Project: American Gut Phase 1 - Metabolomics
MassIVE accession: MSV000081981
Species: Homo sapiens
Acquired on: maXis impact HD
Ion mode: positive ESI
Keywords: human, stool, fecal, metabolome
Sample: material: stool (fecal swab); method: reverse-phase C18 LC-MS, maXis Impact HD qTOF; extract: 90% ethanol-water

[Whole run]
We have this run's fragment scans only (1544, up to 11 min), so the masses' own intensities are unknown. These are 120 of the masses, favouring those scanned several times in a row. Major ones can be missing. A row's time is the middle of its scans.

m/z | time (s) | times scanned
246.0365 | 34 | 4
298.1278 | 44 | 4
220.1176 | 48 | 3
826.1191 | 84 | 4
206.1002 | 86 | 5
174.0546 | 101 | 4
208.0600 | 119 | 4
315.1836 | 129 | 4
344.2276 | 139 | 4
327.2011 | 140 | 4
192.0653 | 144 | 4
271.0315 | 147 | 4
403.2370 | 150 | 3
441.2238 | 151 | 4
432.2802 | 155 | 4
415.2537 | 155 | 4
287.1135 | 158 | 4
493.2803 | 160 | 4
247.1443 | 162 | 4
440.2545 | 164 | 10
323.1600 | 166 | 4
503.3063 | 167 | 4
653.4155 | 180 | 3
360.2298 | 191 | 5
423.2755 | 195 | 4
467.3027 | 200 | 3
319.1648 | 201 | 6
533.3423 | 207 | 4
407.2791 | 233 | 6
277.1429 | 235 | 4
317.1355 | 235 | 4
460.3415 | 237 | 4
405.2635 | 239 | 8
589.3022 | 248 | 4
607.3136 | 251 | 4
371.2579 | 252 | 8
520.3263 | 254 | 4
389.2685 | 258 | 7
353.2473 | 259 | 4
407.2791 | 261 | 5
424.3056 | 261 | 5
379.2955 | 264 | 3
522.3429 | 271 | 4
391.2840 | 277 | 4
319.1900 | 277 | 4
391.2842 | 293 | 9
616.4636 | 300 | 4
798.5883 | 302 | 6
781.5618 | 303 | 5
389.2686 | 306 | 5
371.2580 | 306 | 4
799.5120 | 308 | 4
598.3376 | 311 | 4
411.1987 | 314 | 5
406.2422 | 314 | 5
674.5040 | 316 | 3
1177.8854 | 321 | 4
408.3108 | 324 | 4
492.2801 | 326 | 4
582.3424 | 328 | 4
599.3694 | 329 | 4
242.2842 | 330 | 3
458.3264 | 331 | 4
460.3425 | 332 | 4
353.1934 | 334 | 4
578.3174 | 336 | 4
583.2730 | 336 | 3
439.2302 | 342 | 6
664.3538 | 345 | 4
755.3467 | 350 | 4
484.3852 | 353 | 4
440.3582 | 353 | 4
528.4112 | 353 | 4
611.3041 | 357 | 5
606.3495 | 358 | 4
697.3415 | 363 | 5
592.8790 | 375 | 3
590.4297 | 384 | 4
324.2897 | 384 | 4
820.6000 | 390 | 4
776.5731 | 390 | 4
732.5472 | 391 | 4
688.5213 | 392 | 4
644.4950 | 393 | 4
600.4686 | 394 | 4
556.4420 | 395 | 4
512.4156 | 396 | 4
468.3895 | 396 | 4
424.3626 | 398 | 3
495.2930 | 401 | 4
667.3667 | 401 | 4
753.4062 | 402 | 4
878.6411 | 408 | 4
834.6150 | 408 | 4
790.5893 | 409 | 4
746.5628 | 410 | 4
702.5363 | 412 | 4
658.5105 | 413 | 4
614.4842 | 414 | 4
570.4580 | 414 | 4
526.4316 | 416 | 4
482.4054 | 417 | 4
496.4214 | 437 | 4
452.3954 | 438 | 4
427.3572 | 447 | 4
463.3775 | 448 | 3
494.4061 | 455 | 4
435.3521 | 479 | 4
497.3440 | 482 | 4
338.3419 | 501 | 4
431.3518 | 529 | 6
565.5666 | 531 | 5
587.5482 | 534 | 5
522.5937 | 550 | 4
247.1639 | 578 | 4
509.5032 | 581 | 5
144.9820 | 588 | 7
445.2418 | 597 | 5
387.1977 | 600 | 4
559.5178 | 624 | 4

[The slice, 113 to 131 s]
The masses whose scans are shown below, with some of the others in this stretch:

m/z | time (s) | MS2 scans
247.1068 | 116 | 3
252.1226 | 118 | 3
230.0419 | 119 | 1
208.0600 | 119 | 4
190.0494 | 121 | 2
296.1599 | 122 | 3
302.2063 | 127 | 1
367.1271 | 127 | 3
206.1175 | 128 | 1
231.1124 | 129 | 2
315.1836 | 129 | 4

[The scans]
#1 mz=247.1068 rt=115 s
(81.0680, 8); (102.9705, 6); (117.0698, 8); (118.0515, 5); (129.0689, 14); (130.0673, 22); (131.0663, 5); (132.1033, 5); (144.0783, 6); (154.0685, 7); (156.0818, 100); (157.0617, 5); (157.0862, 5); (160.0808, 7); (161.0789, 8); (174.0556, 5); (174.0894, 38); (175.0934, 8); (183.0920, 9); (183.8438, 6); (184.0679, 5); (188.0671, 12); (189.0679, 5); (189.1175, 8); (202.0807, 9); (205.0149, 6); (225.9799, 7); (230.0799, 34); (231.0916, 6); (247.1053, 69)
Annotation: Neutral losses: NH3 to 230.0799. Low-mass fragments fit 156.0818 C11H10N+, 117.0698 C9H9+.

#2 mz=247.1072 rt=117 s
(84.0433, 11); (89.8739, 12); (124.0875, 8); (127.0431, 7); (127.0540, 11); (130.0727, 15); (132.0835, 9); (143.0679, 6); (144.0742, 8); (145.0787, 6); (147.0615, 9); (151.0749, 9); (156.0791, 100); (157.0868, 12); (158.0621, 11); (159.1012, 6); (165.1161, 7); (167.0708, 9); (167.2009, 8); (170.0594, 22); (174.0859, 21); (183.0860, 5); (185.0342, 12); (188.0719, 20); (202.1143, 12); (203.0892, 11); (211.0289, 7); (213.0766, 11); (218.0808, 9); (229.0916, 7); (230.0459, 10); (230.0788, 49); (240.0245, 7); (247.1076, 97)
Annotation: Ion formula C13H15N2O3+; adduct and structure open.

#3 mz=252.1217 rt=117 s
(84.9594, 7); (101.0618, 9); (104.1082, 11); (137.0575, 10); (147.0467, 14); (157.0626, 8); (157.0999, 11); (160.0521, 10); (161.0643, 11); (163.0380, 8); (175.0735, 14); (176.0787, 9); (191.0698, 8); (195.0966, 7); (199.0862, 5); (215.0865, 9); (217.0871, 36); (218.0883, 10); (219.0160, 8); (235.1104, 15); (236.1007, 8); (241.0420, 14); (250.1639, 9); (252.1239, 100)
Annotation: Ion formula C13H18NO4+; adduct and structure open. A better scan would help confirm this.

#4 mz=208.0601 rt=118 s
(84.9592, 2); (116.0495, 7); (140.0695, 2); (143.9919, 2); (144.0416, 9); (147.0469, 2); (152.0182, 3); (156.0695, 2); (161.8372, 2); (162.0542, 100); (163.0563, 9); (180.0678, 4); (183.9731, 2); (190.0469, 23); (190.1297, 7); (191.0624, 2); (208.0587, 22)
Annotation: Likely formula C10H9NO4 ([M+H]+, ion C10H10NO4+). A better scan would help confirm this. Confidence 0.92.
Peak assignments:
- 116.0495: C8H6N+
- 162.0542: C9H8NO2+
- 208.0587: precursor

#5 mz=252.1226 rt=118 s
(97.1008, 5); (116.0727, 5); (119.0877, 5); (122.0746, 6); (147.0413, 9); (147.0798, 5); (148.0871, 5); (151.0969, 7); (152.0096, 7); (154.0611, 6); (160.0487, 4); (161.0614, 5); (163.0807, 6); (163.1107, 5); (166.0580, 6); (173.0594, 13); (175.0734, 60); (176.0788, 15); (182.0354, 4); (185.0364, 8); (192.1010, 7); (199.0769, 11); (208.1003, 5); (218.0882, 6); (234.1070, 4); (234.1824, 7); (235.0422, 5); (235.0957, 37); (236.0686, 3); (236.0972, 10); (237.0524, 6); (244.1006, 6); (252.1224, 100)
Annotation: Best ion formula, uncertain: C13H18NO4+.

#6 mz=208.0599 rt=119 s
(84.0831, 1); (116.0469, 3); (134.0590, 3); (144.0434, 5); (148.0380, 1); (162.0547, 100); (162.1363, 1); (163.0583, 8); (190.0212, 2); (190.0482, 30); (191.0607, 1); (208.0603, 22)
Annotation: Likely formula C10H9NO4 ([M+H]+, ion C10H10NO4+). A better scan would help confirm this. Confidence 0.92.
Peak assignments:
- 162.0547: C9H8NO2+
- 208.0603: precursor

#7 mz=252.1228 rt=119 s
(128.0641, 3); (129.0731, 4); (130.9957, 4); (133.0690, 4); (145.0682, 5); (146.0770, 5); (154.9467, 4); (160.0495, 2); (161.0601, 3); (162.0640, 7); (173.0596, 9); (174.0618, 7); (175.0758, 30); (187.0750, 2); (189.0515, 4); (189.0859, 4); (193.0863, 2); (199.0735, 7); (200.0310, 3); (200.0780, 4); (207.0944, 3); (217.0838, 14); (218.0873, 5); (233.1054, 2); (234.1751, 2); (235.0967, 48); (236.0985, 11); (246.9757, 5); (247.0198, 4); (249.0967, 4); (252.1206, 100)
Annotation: Neutral losses: NH3 to 235.0967. Candidate ion formulas, none certain: C13H18NO4+, score 0.24.

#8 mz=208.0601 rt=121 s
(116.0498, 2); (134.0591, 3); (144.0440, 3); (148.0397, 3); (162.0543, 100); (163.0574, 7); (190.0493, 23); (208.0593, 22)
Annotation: Likely formula C10H9NO4 ([M+H]+, ion C10H10NO4+). Confidence 0.98.
Ranked candidates for C10H9NO4 [M+H]+:
- 0.08 2-(6-hydroxy-2-oxo-1,3-dihydroindol-3-yl)acetic acid, O=C(O)CC1C(=O)Nc2cc(O)ccc21
- 0.07 2-(7-hydroxy-2-oxo-1,3-dihydroindol-3-yl)acetic acid, O=C(O)CC1C(=O)Nc2c(O)cccc21
- 0.05 2-(5-hydroxy-2-oxo-1,3-dihydroindol-3-yl)acetic acid, O=C(O)CC1C(=O)Nc2ccc(O)cc21 (in silico)
- 0.80 not listed
Peak assignments:
- 162.0543: C9H8NO2+
- 190.0493: C10H8NO3+
- 208.0593: precursor

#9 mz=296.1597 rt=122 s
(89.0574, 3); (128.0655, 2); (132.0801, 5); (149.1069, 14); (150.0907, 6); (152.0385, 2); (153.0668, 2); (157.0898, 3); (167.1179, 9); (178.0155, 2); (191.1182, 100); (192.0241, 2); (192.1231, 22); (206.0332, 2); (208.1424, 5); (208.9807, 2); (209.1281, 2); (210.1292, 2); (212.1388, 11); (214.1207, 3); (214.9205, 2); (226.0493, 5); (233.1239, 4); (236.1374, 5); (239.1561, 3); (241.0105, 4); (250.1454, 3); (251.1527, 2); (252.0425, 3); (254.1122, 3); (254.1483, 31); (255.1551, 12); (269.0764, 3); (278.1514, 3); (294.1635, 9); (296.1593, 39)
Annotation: Best ion formula, uncertain: C14H22N3O4+. Confidence 0.66.
Ranked candidates for C14H18N2O4 [M+NH4]+:
- 0.15 2-(2-acetamidopropanoylamino)-3-phenylpropanoic acid, CC(=O)NC(C)C(=O)NC(Cc1ccccc1)C(=O)O
- 0.85 not listed
Peak assignments:
- 132.0801: C9H10N+
- 149.1069: C9H13N2+
- 150.0907: C9H12NO+
- 167.1179: C9H15N2O+
- 191.1182: C11H15N2O+
- 212.1388: C10H18N3O2+
- 296.1593: precursor

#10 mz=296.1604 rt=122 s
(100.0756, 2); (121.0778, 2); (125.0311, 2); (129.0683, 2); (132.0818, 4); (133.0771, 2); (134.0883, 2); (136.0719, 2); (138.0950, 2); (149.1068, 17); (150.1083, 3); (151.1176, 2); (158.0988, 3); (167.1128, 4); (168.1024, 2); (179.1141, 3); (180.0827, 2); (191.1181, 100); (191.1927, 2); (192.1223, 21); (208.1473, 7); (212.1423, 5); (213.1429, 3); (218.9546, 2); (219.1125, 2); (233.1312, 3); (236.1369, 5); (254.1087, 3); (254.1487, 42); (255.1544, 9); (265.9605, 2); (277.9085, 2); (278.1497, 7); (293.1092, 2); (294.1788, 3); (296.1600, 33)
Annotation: Best ion formula, uncertain: C14H22N3O4+. Confidence 0.66.
Ranked candidates for C14H18N2O4 [M+NH4]+:
- 0.15 2-(2-acetamidopropanoylamino)-3-phenylpropanoic acid, CC(=O)NC(C)C(=O)NC(Cc1ccccc1)C(=O)O
- 0.85 not listed
Peak assignments:
- 132.0818: C9H10N+
- 149.1068: C9H13N2+
- 191.1181: C11H15N2O+
- 254.1487: C12H20N3O3+
- 278.1497: C14H20N3O3+
- 296.1600: precursor

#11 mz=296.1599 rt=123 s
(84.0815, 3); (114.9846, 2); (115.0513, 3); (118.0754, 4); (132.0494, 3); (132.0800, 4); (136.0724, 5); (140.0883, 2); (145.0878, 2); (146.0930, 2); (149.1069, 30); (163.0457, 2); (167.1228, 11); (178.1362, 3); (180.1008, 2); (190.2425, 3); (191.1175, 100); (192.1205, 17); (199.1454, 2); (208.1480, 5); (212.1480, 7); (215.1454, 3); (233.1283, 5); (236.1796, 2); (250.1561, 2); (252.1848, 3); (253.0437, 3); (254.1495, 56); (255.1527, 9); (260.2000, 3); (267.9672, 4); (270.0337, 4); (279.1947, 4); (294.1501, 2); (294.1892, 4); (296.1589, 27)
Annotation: Best ion formula, uncertain: C14H22N3O4+. Confidence 0.66.
Ranked candidates for C14H18N2O4 [M+NH4]+:
- 0.15 2-(2-acetamidopropanoylamino)-3-phenylpropanoic acid, CC(=O)NC(C)C(=O)NC(Cc1ccccc1)C(=O)O
- 0.85 not listed
Peak assignments:
- 136.0724: C3H10N3O3+
- 149.1069: C9H13N2+
- 191.1175: C11H15N2O+
- 233.1283: C13H17N2O2+
- 254.1495: C12H20N3O3+
- 296.1589: precursor

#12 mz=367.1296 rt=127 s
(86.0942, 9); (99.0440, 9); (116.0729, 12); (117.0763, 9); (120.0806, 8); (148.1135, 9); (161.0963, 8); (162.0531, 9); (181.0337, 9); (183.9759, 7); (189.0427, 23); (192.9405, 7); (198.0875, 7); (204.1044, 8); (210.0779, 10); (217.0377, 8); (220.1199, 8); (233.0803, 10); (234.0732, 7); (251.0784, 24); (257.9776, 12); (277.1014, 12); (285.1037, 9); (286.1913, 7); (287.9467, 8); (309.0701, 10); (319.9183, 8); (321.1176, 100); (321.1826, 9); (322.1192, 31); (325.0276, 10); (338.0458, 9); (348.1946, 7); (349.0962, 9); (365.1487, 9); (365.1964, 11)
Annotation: Best ion formula, uncertain: C20H19N2O5+. A better scan would help confirm this. Some main peaks are unassigned, so the spectrum may be mixed.

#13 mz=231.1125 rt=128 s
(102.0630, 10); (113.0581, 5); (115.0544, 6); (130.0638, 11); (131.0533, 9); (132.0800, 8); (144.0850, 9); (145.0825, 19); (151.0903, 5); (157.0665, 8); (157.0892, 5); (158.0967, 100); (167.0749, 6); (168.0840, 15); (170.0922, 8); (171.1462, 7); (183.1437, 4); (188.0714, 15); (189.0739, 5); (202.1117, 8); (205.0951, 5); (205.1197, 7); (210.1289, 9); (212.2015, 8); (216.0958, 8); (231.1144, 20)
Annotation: Likely formula C13H14N2O2 ([M+H]+, ion C13H15N2O2+). Confidence 0.89.
Peak assignments:
- 115.0544: C9H7+
- 132.0800: C9H10N+
- 158.0967: C11H12N+
- 188.0714: C11H10NO2+
- 231.1144: precursor

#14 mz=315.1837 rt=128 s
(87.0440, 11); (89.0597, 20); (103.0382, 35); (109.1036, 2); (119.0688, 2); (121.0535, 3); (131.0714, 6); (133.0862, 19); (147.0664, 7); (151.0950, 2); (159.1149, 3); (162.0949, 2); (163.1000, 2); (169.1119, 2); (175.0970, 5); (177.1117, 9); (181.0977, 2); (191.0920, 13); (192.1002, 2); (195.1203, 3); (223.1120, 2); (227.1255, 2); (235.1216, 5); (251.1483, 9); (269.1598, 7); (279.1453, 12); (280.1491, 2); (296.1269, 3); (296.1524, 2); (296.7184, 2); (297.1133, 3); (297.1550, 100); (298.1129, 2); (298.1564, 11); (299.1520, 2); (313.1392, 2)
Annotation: Probably not a sample metabolite as such: magnesium adduct ion, MgC15H31O3S+. Confidence 0.50.

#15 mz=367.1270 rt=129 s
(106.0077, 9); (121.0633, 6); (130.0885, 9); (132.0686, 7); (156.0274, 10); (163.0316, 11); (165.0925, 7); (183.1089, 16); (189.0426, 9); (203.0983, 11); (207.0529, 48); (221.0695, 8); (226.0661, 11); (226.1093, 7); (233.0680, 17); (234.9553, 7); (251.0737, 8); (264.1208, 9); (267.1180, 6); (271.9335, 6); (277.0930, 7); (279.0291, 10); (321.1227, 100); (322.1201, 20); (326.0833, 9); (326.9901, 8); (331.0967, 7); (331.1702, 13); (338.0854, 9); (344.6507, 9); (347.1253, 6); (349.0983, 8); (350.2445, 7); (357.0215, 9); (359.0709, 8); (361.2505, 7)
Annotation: Likely formula C18H17F3N2O3 ([M+H]+, ion C18H18F3N2O3+). A better scan would help confirm this. Confidence 0.80.
Ranked candidates for C18H17F3N2O3 [M+H]+:
- 0.25 Ridogrel, O=C(O)CCCCON=C(c1cccnc1)c1cccc(C(F)(F)F)c1
- 0.75 not listed
Peak assignments:
- 156.0274: C4H5F3NO2+
- 165.0925: C7H14FO3+
- 267.1180: C15H17F2O2+
- 321.1227: C17H16F3N2O+

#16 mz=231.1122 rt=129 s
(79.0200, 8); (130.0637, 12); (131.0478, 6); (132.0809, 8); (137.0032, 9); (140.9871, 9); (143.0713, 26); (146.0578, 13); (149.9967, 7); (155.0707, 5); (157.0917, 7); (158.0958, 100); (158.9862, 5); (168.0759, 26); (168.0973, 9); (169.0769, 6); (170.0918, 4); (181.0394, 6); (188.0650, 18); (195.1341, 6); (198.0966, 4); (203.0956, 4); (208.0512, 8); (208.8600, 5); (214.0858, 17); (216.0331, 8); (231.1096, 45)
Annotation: Likely formula C13H14N2O2 ([M+H]+, ion C13H15N2O2+). Confidence 0.82.
Ranked candidates for C13H14N2O2 [M+H]+:
- 0.15 Tetrahydroharman-3-carboxylic acid, CC1NC(C(=O)O)Cc2c1[nH]c1ccccc21
- 0.85 not listed
Peak assignments:
- 132.0809: C9H10N+
- 158.0958: C11H12N+
- 214.0858: C13H12NO2+

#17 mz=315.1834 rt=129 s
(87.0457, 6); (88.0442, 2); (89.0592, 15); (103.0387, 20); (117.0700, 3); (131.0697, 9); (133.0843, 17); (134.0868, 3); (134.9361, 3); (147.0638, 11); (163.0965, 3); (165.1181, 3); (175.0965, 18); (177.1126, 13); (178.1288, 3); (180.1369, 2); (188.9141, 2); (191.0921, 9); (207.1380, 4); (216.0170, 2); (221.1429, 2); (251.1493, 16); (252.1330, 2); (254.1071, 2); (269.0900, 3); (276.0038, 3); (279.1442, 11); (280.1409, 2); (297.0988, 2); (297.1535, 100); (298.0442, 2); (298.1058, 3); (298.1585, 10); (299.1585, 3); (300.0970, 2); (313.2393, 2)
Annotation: Probably not a sample metabolite as such: magnesium adduct ion, MgC15H31O3S+. Confidence 0.50.

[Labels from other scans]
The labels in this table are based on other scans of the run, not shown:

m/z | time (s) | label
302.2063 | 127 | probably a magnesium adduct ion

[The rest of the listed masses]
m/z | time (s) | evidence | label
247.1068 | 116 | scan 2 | probably C13H15N2O3+
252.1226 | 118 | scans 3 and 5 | probably C13H18NO4+
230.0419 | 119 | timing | probably [M+Na]+ of the molecule that gives 208.0600 (C10H9NO4)
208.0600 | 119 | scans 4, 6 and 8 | probably C10H9NO4 [M+H]+
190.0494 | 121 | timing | probably [M+H-H2O]+ of the molecule that gives 208.0600 (C10H9NO4)
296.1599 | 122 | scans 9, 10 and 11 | tentatively C14H22N3O4+
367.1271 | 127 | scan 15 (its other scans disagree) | probably C18H17F3N2O3 [M+H]+
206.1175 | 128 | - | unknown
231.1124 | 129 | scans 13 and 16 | probably C13H14N2O2 [M+H]+
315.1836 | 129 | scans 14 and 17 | probably a magnesium adduct ion

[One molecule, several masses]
- At 119 s, 3 masses probably come from one molecule, C10H9NO4: 208.0600 [M+H]+, 230.0419 [M+Na]+ and 190.0494 [M+H-H2O]+.